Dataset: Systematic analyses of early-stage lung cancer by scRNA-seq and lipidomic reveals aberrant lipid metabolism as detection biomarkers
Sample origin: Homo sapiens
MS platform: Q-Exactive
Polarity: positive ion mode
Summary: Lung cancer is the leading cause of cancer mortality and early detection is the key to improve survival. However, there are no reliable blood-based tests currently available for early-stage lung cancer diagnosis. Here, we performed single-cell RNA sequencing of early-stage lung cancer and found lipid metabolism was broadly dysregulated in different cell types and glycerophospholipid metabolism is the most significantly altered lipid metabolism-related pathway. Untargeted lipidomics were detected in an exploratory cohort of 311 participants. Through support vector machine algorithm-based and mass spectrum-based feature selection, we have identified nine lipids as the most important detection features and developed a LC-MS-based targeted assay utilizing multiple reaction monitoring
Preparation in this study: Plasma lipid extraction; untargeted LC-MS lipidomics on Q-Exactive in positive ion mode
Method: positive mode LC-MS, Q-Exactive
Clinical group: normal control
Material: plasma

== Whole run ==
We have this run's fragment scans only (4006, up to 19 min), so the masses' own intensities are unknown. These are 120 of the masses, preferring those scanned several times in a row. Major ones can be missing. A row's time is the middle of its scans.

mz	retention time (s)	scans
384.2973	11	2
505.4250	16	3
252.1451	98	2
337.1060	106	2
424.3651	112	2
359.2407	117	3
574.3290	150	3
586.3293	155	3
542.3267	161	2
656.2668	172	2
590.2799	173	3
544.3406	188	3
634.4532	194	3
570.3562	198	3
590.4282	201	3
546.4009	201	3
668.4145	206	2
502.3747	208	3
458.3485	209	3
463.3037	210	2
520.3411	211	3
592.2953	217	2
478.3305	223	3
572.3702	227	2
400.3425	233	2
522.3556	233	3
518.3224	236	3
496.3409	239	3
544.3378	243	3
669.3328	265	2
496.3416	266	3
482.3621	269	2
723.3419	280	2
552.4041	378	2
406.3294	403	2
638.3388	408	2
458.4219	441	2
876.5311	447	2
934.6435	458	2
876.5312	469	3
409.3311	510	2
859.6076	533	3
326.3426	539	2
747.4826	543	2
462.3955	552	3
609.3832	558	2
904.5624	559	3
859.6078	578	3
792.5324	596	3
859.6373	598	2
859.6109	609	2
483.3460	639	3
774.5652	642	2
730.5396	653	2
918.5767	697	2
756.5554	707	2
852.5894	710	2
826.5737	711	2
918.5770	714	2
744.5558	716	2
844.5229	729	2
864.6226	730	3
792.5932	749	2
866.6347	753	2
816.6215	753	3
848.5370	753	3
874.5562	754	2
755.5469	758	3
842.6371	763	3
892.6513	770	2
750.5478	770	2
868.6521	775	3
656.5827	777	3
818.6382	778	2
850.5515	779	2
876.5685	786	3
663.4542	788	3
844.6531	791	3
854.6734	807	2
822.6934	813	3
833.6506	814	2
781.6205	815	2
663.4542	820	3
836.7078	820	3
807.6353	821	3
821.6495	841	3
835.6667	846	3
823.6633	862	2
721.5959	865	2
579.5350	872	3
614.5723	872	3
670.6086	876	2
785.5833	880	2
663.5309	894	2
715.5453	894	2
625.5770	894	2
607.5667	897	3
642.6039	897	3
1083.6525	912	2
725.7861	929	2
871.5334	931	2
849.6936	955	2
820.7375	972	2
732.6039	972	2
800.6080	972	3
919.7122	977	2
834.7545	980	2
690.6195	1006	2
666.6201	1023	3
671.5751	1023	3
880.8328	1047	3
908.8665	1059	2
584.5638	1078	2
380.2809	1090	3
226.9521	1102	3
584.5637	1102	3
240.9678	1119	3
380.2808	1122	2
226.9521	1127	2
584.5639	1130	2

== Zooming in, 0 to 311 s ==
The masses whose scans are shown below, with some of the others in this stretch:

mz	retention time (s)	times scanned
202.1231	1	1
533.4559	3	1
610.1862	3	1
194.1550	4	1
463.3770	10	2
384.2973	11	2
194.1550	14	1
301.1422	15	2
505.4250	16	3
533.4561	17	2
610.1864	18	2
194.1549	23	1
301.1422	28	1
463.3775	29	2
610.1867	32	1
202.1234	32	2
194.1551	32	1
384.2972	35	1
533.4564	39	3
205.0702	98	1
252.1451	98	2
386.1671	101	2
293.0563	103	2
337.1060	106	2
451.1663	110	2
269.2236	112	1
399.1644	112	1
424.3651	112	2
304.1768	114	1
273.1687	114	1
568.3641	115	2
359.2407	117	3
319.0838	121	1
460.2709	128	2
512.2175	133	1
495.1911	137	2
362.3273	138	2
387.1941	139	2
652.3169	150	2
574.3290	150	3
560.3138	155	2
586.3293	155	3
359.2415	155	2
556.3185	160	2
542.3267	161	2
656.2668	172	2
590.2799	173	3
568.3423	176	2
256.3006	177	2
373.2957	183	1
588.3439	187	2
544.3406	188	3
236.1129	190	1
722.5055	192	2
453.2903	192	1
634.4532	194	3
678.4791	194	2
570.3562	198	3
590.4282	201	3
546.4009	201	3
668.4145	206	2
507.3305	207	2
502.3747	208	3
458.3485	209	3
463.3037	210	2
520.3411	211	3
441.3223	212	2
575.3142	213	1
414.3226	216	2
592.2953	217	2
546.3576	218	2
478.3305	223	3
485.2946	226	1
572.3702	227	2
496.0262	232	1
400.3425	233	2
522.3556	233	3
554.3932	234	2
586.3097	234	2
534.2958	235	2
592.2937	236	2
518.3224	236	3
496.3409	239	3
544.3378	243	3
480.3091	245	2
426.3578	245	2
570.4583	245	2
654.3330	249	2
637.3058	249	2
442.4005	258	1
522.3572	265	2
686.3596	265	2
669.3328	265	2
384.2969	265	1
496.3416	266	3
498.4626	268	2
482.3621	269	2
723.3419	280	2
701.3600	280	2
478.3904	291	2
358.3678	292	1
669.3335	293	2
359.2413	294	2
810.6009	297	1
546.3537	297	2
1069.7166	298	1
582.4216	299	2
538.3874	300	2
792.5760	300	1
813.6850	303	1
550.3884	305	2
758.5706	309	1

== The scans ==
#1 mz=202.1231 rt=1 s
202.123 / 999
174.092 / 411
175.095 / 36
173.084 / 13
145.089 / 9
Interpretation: Tentatively 6-ethoxy-2,4-dimethylquinoline, CCOc1ccc2nc(C)cc(C)c2c1 (C13H15NO, [M+H]+).
Peak assignments: 174.092 C11H12NO+ (loss of C2H4) | 202.123 C13H16NO+ precursor
Ranked candidates for C13H15NO [M+H]+: 6-ethoxy-2,4-dimethylquinoline, CCOc1ccc2nc(C)cc(C)c2c1 (0.67) | something else (0.33)

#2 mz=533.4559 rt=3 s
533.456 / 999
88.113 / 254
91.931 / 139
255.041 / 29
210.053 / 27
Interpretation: Composition C32H62NaO4+; not identified further. This ion alone may not settle the call.

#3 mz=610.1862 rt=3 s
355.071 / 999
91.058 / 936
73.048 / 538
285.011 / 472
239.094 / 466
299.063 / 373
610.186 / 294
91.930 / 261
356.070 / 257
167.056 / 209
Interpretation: Likely siloxane background ion.

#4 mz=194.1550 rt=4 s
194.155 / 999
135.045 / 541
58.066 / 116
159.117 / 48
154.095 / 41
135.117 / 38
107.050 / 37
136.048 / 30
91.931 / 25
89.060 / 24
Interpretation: Likely formula C12H19NO ([M+H]+, ion C12H20NO+).

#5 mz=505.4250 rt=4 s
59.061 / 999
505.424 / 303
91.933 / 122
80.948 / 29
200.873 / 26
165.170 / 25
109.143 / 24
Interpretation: Composition C30H58NaO4+; not identified further. This ion alone may not settle the call. Some main peaks are unassigned, so the spectrum may be mixed.

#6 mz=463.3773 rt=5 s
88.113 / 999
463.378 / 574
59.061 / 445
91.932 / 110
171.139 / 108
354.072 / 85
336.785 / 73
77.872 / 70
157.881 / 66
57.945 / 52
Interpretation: Composition C27H52NaO4+; not identified further. This ion alone may not settle the call. Some main peaks are unassigned, so the spectrum may be mixed.

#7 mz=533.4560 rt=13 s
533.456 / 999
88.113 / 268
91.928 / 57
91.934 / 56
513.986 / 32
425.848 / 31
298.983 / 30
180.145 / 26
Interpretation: Composition C32H62NaO4+; not identified further. This ion alone may not settle the call.

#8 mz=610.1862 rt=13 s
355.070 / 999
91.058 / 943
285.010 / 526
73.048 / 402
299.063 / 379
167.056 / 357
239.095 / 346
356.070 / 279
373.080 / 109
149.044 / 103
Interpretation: Likely siloxane background ion.

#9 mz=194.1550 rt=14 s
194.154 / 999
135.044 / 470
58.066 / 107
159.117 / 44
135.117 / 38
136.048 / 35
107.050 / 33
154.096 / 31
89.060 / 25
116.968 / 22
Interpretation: Likely formula C12H19NO ([M+H]+, ion C12H20NO+).

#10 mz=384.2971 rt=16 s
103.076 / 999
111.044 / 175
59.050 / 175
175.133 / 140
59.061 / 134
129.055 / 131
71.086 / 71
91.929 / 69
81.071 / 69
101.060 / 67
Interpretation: Tentative composition C18H42NO7+.
Peak assignments: 59.050 C3H7O+ | 71.086 C5H11+ | 81.071 C6H9+ | 101.060 C5H9O2+ | 103.076 C5H11O2+ | 111.044 C6H7O2+ | 129.055 C6H9O3+ | 175.133 C9H19O3+
Ranked candidates for C18H38O7 [M+NH4]+: COCCOCC(COCCOC)(COCCOC)COC(C)(C)C (0.04) | CCCCOCCOCCOCOCOCCOCCOCCCC (in silico) (0.04) | CCCCCOCCOCCOCCOCCOCCOCCOC (0.04) | something else (0.88)

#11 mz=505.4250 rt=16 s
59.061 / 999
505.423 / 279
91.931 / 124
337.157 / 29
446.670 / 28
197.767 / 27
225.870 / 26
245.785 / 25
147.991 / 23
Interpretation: Composition C30H58NaO4+; not identified further. This ion alone may not settle the call. Some main peaks are unassigned, so the spectrum may be mixed.

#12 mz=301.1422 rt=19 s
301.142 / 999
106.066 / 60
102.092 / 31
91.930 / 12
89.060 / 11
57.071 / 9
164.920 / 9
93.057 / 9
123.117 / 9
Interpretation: Fragments with one fitting formula: 106.066 C7H8N+, 89.060 C4H9O2+, 57.071 C4H9+. Possible markers: 89.060 (polyethylene glycol unit).

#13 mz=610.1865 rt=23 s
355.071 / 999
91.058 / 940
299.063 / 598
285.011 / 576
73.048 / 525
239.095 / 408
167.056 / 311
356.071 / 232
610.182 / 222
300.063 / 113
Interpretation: Likely siloxane background ion.

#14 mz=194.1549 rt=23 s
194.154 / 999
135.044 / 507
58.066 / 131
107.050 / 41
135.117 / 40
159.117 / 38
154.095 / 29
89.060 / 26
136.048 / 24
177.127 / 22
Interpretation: Likely formula C12H19NO ([M+H]+, ion C12H20NO+).

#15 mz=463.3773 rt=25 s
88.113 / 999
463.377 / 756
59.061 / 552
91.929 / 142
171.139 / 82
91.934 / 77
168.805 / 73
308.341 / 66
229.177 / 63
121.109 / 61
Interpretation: Composition C27H52NaO4+; not identified further. This ion alone may not settle the call. Some main peaks are unassigned, so the spectrum may be mixed.

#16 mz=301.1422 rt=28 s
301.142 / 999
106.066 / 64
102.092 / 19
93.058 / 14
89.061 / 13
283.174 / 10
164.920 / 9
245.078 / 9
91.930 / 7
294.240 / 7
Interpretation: Tentative composition C16H22NaO4+. The call may need more than this one scan.

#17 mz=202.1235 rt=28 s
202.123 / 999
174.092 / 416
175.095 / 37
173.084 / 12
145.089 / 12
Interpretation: Tentatively 6-ethoxy-2,4-dimethylquinoline, CCOc1ccc2nc(C)cc(C)c2c1 (C13H15NO, [M+H]+). Likely class: Quinolines and derivatives.
Peak assignments: 174.092 C11H12NO+ (loss of C2H4) | 202.123 C13H16NO+ precursor
Ranked candidates for C13H15NO [M+H]+: 6-ethoxy-2,4-dimethylquinoline, CCOc1ccc2nc(C)cc(C)c2c1 (0.67) | something else (0.33)

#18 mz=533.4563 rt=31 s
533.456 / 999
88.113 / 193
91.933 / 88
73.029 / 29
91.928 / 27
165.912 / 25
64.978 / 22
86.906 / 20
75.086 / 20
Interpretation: Composition C32H62NaO4+; not identified further. This ion alone may not settle the call.

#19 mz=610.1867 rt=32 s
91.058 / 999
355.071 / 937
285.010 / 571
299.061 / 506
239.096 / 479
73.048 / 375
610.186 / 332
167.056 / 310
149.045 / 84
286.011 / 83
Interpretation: Likely siloxane background ion.

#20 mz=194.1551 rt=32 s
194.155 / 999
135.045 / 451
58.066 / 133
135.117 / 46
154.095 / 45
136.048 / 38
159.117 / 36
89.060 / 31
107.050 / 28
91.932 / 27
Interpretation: Likely formula C12H19NO ([M+H]+, ion C12H20NO+).

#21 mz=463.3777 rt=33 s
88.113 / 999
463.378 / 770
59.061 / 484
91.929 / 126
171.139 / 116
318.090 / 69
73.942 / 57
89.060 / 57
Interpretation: Composition C27H52NaO4+; not identified further. This ion alone may not settle the call. Some main peaks are unassigned, so the spectrum may be mixed.

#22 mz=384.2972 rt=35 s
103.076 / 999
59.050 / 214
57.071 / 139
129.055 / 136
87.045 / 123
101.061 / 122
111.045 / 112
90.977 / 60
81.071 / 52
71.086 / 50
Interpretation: Tentative composition C18H42NO7+.
Peak assignments: 57.071 C4H9+ | 59.050 C3H7O+ | 71.086 C5H11+ | 81.071 C6H9+ | 87.045 C4H7O2+ | 101.061 C5H9O2+ | 103.076 C5H11O2+ | 111.045 C6H7O2+ | 129.055 C6H9O3+
Ranked candidates for C18H38O7 [M+NH4]+: COCCOCC(COCCOC)(COCCOC)COC(C)(C)C (0.04) | CCCCOCCOCCOCOCOCCOCCOCCCC (in silico) (0.04) | CCCCCOCCOCCOCCOCCOCCOCCOC (0.04) | something else (0.88)

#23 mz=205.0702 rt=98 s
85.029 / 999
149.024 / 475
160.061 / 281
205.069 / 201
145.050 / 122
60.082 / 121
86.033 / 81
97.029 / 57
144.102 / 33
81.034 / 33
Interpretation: [M+Na]+ of C6H14O6; probably Mannitol, OCC(O)C(O)C(O)C(O)CO or a near isomer. A better scan would help confirm this.
Peak assignments: 85.029 C4H5O2+ | 97.029 C5H5O2+ | 145.050 C6H9O4+ | 205.069 C6H14NaO6+ precursor

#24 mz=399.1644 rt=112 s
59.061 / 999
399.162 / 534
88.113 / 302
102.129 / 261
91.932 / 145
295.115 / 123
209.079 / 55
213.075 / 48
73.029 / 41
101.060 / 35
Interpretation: Fragments with one fitting formula: 102.129 C6H16N+, 88.113 C5H14N+, 59.061 C2H7N2+.

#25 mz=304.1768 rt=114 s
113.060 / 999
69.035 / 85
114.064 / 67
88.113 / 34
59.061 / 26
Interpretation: Tentatively C=C(C)C(=O)OCCOCCOCCOC(=O)C(=C)C or a related isomer (C14H22O6, [M+NH4]+).
Peak assignments: 69.035 C4H5O+ | 113.060 C6H9O2+
Ranked candidates for C14H22O6 [M+NH4]+: C=C(C)C(=O)OCCOCCOCCOC(=O)C(=C)C (0.43) | something else (0.57)

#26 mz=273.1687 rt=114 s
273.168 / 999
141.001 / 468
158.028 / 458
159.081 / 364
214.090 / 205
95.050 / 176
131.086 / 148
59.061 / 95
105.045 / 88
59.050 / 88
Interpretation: Fragments with one fitting formula: 131.086 C10H11+, 59.061 C2H7N2+, 59.050 C3H7O+.

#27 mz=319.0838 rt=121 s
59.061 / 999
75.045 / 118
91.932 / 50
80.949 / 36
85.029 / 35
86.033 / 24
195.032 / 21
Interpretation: Fragments with one fitting formula: 75.045 C3H7O2+, 59.061 C2H7N2+. Ranked ion formulas (unconfirmed): C15H16N2O4P+, score 0.18.

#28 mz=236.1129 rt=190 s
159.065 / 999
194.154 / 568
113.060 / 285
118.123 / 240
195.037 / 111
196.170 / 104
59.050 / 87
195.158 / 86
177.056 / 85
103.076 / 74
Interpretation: Tentative composition C9H18NO6+.
Peak assignments: 59.050 C3H7O+ | 103.076 C5H11O2+ | 113.060 C6H9O2+ | 159.065 C7H11O4+ (loss of C2H7NO2)

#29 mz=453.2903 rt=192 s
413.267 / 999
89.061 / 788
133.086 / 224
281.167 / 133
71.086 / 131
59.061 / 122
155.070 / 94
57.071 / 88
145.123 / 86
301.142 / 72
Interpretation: Fragments with one fitting formula: 89.061 C4H9O2+, 71.086 C5H11+, 59.061 C2H7N2+, 57.071 C4H9+. Possible markers: 89.061 (polyethylene glycol unit).

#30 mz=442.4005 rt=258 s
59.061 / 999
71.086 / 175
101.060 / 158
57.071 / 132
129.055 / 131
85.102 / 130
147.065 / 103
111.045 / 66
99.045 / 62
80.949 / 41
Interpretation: Fragments with one fitting formula: 85.102 C6H13+, 71.086 C5H11+, 59.061 C2H7N2+, 57.071 C4H9+. Ranked ion formulas (unconfirmed): C25H52N3O3+, score 0.30.

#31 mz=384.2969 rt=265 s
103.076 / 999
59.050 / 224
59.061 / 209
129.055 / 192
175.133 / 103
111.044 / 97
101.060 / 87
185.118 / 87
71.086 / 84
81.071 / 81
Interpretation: Tentative composition C18H42NO7+.
Peak assignments: 59.050 C3H7O+ | 71.086 C5H11+ | 81.071 C6H9+ | 101.060 C5H9O2+ | 103.076 C5H11O2+ | 111.044 C6H7O2+ | 129.055 C6H9O3+ | 175.133 C9H19O3+ | 185.118 C10H17O3+
Ranked candidates for C18H38O7 [M+NH4]+: COCCOCC(COCCOC)(COCCOC)COC(C)(C)C (0.04) | CCCCOCCOCCOCOCOCCOCCOCCCC (in silico) (0.04) | CCCCCOCCOCCOCCOCCOCCOCCOC (0.04) | something else (0.88)

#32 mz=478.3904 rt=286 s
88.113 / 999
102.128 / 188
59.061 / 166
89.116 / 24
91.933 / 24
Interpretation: Composition C29H52NO4+; not identified further.
Peak assignments: 88.113 C5H14N+ | 102.128 C6H16N+

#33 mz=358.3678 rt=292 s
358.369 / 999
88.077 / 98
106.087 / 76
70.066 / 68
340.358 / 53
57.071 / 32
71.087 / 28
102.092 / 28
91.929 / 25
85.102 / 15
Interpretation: Composition C22H48NO2+; not identified further.
Peak assignments: 57.071 C4H9+ | 71.087 C5H11+ | 85.102 C6H13+ | 340.358 C22H46NO+ (loss of H2O) | 358.369 C22H48NO2+ precursor

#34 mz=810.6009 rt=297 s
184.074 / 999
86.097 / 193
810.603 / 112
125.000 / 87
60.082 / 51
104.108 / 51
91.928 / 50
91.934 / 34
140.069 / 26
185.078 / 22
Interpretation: phosphatidylcholine; PC 38:4; C46H84NO8P; [M+H]+.
Peak assignments: 60.082 C3H10N+ | 86.097 C5H12N+ | 104.108 C5H14NO+ | 125.000 C2H6O4P+ | 184.074 C5H15NO4P+ | 810.603 C46H85NO8P+ precursor

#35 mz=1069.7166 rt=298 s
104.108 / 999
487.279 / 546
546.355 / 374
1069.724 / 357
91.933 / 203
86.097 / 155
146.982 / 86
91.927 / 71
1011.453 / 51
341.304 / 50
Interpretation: Composition C52H108N2NaO14P2+; not identified further. Likely class: Glycerophospholipids.
Peak assignments: 86.097 C5H12N+ | 104.108 C5H14NO+ | 341.304 C21H41O3+ | 1069.724 C52H108N2NaO14P2+ precursor

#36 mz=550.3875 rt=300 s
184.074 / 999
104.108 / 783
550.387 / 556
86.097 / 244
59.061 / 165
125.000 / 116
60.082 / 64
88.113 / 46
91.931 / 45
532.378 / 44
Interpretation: lysophosphatidylcholine; LPC 20:1; C28H56NO7P; [M+H]+.
Peak assignments: 60.082 C3H10N+ | 86.097 C5H12N+ | 88.113 C5H14N+ | 104.108 C5H14NO+ | 125.000 C2H6O4P+ | 184.074 C5H15NO4P+ | 532.378 C28H55NO6P+ (loss of H2O) | 550.387 C28H57NO7P+ precursor

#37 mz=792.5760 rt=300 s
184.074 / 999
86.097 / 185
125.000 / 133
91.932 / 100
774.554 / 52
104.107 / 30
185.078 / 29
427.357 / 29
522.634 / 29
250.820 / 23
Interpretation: Lipid PC 34:1;O2 (C42H82NO10P, [M+H]+); chains and positions are not fixed.
Peak assignments: 86.097 C5H12N+ | 125.000 C2H6O4P+ | 184.074 C5H15NO4P+

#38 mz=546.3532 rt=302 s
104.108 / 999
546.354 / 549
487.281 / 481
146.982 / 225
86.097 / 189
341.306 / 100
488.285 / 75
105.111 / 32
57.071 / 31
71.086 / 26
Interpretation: Composition C26H54NNaO7P+; not identified further.
Peak assignments: 86.097 C5H12N+ | 104.108 C5H14NO+ | 146.982 C2H5NaO4P+ | 341.306 C21H41O3+ | 487.281 C23H45NaO7P+ (loss of C3H9N) | 546.354 C26H54NNaO7P+ precursor

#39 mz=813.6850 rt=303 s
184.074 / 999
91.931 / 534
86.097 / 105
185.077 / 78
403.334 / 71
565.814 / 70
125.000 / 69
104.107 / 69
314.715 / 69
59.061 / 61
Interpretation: Level 3: SM 42:2;O2 | C47H93N2O6P | [M+H]+.
Peak assignments: 59.061 C2H7N2+ | 86.097 C5H12N+ | 104.107 C5H14NO+ | 184.074 C5H15NO4P+

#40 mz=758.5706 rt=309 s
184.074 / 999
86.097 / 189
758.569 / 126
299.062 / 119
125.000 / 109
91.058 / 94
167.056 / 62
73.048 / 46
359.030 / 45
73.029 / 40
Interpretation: [M+H]+ of PC 34:2, C42H80NO8P (rule-based lipid annotation).
Peak assignments: 73.029 C3H5O2+ | 86.097 C5H12N+ | 125.000 C2H6O4P+ | 184.074 C5H15NO4P+ | 758.569 C42H81NO8P+ precursor

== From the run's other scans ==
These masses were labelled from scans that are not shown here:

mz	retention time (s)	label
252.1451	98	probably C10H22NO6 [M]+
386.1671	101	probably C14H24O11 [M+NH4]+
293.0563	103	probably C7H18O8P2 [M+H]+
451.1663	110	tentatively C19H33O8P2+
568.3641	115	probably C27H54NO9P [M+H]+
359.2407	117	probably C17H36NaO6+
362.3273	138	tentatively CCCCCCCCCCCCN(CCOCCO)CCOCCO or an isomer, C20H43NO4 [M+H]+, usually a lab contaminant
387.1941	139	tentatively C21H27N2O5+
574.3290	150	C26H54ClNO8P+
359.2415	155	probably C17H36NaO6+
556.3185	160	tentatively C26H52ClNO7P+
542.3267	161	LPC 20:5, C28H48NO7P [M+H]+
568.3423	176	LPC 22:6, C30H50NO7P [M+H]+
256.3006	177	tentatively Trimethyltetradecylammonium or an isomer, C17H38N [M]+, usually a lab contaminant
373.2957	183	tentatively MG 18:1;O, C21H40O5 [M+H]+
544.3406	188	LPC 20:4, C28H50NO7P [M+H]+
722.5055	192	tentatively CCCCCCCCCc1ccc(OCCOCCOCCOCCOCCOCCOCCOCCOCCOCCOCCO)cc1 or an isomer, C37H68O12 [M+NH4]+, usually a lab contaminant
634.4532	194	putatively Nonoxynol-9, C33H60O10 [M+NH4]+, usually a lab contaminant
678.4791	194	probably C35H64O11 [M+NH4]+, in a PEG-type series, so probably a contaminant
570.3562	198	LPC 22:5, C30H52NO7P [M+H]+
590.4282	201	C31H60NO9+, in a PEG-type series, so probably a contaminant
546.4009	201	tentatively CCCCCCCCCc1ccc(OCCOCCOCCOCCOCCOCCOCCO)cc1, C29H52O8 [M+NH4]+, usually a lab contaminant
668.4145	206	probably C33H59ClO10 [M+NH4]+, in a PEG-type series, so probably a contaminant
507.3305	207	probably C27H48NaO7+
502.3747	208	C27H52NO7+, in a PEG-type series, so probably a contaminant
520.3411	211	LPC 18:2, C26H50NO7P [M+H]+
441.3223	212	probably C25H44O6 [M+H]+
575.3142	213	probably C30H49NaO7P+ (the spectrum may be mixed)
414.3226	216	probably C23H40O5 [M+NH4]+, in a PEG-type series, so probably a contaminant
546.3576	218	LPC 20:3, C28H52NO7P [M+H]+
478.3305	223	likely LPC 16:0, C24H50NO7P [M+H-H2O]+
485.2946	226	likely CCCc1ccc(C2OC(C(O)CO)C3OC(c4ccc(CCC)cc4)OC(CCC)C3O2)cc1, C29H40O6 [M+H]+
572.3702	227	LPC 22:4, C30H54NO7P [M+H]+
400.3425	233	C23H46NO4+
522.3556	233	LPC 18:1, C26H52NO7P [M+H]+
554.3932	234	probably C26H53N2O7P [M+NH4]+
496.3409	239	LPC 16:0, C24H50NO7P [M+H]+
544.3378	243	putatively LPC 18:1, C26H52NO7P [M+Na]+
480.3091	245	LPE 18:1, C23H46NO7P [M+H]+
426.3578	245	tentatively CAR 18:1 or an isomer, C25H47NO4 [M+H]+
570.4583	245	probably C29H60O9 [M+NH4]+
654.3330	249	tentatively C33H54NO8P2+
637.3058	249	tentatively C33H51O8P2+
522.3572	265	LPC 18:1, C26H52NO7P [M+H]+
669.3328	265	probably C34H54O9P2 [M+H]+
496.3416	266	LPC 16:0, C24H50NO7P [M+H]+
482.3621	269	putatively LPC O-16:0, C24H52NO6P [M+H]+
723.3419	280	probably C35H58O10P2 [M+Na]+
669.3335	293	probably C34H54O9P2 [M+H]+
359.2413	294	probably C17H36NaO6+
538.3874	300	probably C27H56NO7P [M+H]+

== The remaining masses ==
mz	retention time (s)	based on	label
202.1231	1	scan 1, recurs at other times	tentatively 6-ethoxy-2,4-dimethylquinoline, C13H15NO [M+H]+ (perhaps background, or a peak's tail)
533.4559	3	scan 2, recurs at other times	probably C32H62NaO4+ (perhaps background, or a peak's tail)
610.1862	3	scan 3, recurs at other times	probably a siloxane background ion (perhaps background, or a peak's tail)
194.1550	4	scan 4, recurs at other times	probably C12H19NO [M+H]+ (perhaps background, or a peak's tail)
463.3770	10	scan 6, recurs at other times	probably C27H52NaO4+ (the spectrum may be mixed) (perhaps background, or a peak's tail)
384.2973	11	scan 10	tentatively C18H42NO7+
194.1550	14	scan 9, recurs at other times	probably C12H19NO [M+H]+ (perhaps background, or a peak's tail)
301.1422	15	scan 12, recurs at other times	not assigned (perhaps background, or a peak's tail)
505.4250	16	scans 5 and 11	probably C30H58NaO4+ (the spectrum may be mixed)
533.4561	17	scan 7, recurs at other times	probably C32H62NaO4+ (perhaps background, or a peak's tail)
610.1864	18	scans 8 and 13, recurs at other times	probably a siloxane background ion (perhaps background, or a peak's tail)
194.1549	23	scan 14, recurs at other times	probably C12H19NO [M+H]+ (perhaps background, or a peak's tail)
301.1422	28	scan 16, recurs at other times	tentatively C16H22NaO4+ (perhaps background, or a peak's tail)
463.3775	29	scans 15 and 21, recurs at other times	probably C27H52NaO4+ (the spectrum may be mixed) (perhaps background, or a peak's tail)
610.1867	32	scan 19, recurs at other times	probably a siloxane background ion (perhaps background, or a peak's tail)
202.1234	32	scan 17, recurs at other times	tentatively 6-ethoxy-2,4-dimethylquinoline, C13H15NO [M+H]+ (perhaps background, or a peak's tail)
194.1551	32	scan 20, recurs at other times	probably C12H19NO [M+H]+ (perhaps background, or a peak's tail)
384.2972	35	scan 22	tentatively C18H42NO7+
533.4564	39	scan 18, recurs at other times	probably C32H62NaO4+ (perhaps background, or a peak's tail)
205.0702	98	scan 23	likely Mannitol or an isomer, C6H14O6 [M+Na]+
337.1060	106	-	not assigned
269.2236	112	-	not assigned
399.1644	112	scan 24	not assigned
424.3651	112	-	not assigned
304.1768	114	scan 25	tentatively C=C(C)C(=O)OCCOCCOCCOC(=O)C(=C)C or an isomer, C14H22O6 [M+NH4]+, usually a lab contaminant
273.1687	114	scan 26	not assigned
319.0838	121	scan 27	not assigned
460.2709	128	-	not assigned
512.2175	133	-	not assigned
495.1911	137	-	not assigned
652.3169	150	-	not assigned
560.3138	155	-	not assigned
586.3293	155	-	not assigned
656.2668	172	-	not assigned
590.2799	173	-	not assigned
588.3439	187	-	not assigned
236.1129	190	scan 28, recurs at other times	tentatively C9H18NO6+ (perhaps background, or a peak's tail)
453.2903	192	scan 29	not assigned
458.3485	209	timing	probably [M+NH4]+ of the molecule that gives 441.3223 (C25H44O6)
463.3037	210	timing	probably [M+Na]+ of the molecule that gives 441.3223 (C25H44O6)
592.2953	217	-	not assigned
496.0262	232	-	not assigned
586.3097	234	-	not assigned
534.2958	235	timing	probably [M+K]+ of the molecule that gives 496.3409 (LPC 16:0)
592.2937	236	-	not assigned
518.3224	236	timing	probably [M+Na]+ of the molecule that gives 496.3409 (LPC 16:0)
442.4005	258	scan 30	not assigned
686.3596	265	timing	probably [M+NH4]+ of the molecule that gives 669.3328 (C34H54O9P2)
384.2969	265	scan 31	tentatively C18H42NO7+
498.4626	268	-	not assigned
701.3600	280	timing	probably [M+H]+ of the molecule that gives 723.3419 (C35H58O10P2)
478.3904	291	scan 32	C29H52NO4+
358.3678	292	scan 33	C22H48NO2+
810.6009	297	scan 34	PC 38:4, C46H84NO8P [M+H]+
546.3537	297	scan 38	C26H54NNaO7P+
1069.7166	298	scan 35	C52H108N2NaO14P2+
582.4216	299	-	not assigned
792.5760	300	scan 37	PC 34:1;O2, C42H82NO10P [M+H]+
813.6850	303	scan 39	SM 42:2;O2, C47H93N2O6P [M+H]+
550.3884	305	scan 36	LPC 20:1, C28H56NO7P [M+H]+
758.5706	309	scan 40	PC 34:2, C42H80NO8P [M+H]+

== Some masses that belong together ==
- At 212 s, 3 masses probably come from one molecule, C25H44O6: 441.3223 [M+H]+, 463.3037 [M+Na]+ and 458.3485 [M+NH4]+.
- At 239 s, 3 masses probably come from one molecule, LPC 16:0 (C24H50NO7P): 496.3409 [M+H]+, 518.3224 [M+Na]+ and 534.2958 [M+K]+.
- At 265 s, 2 masses probably come from one molecule, C34H54O9P2: 669.3328 [M+H]+ and 686.3596 [M+NH4]+.
- At 280 s, 2 masses probably come from one molecule, C35H58O10P2: 723.3419 [M+Na]+ and 701.3600 [M+H]+.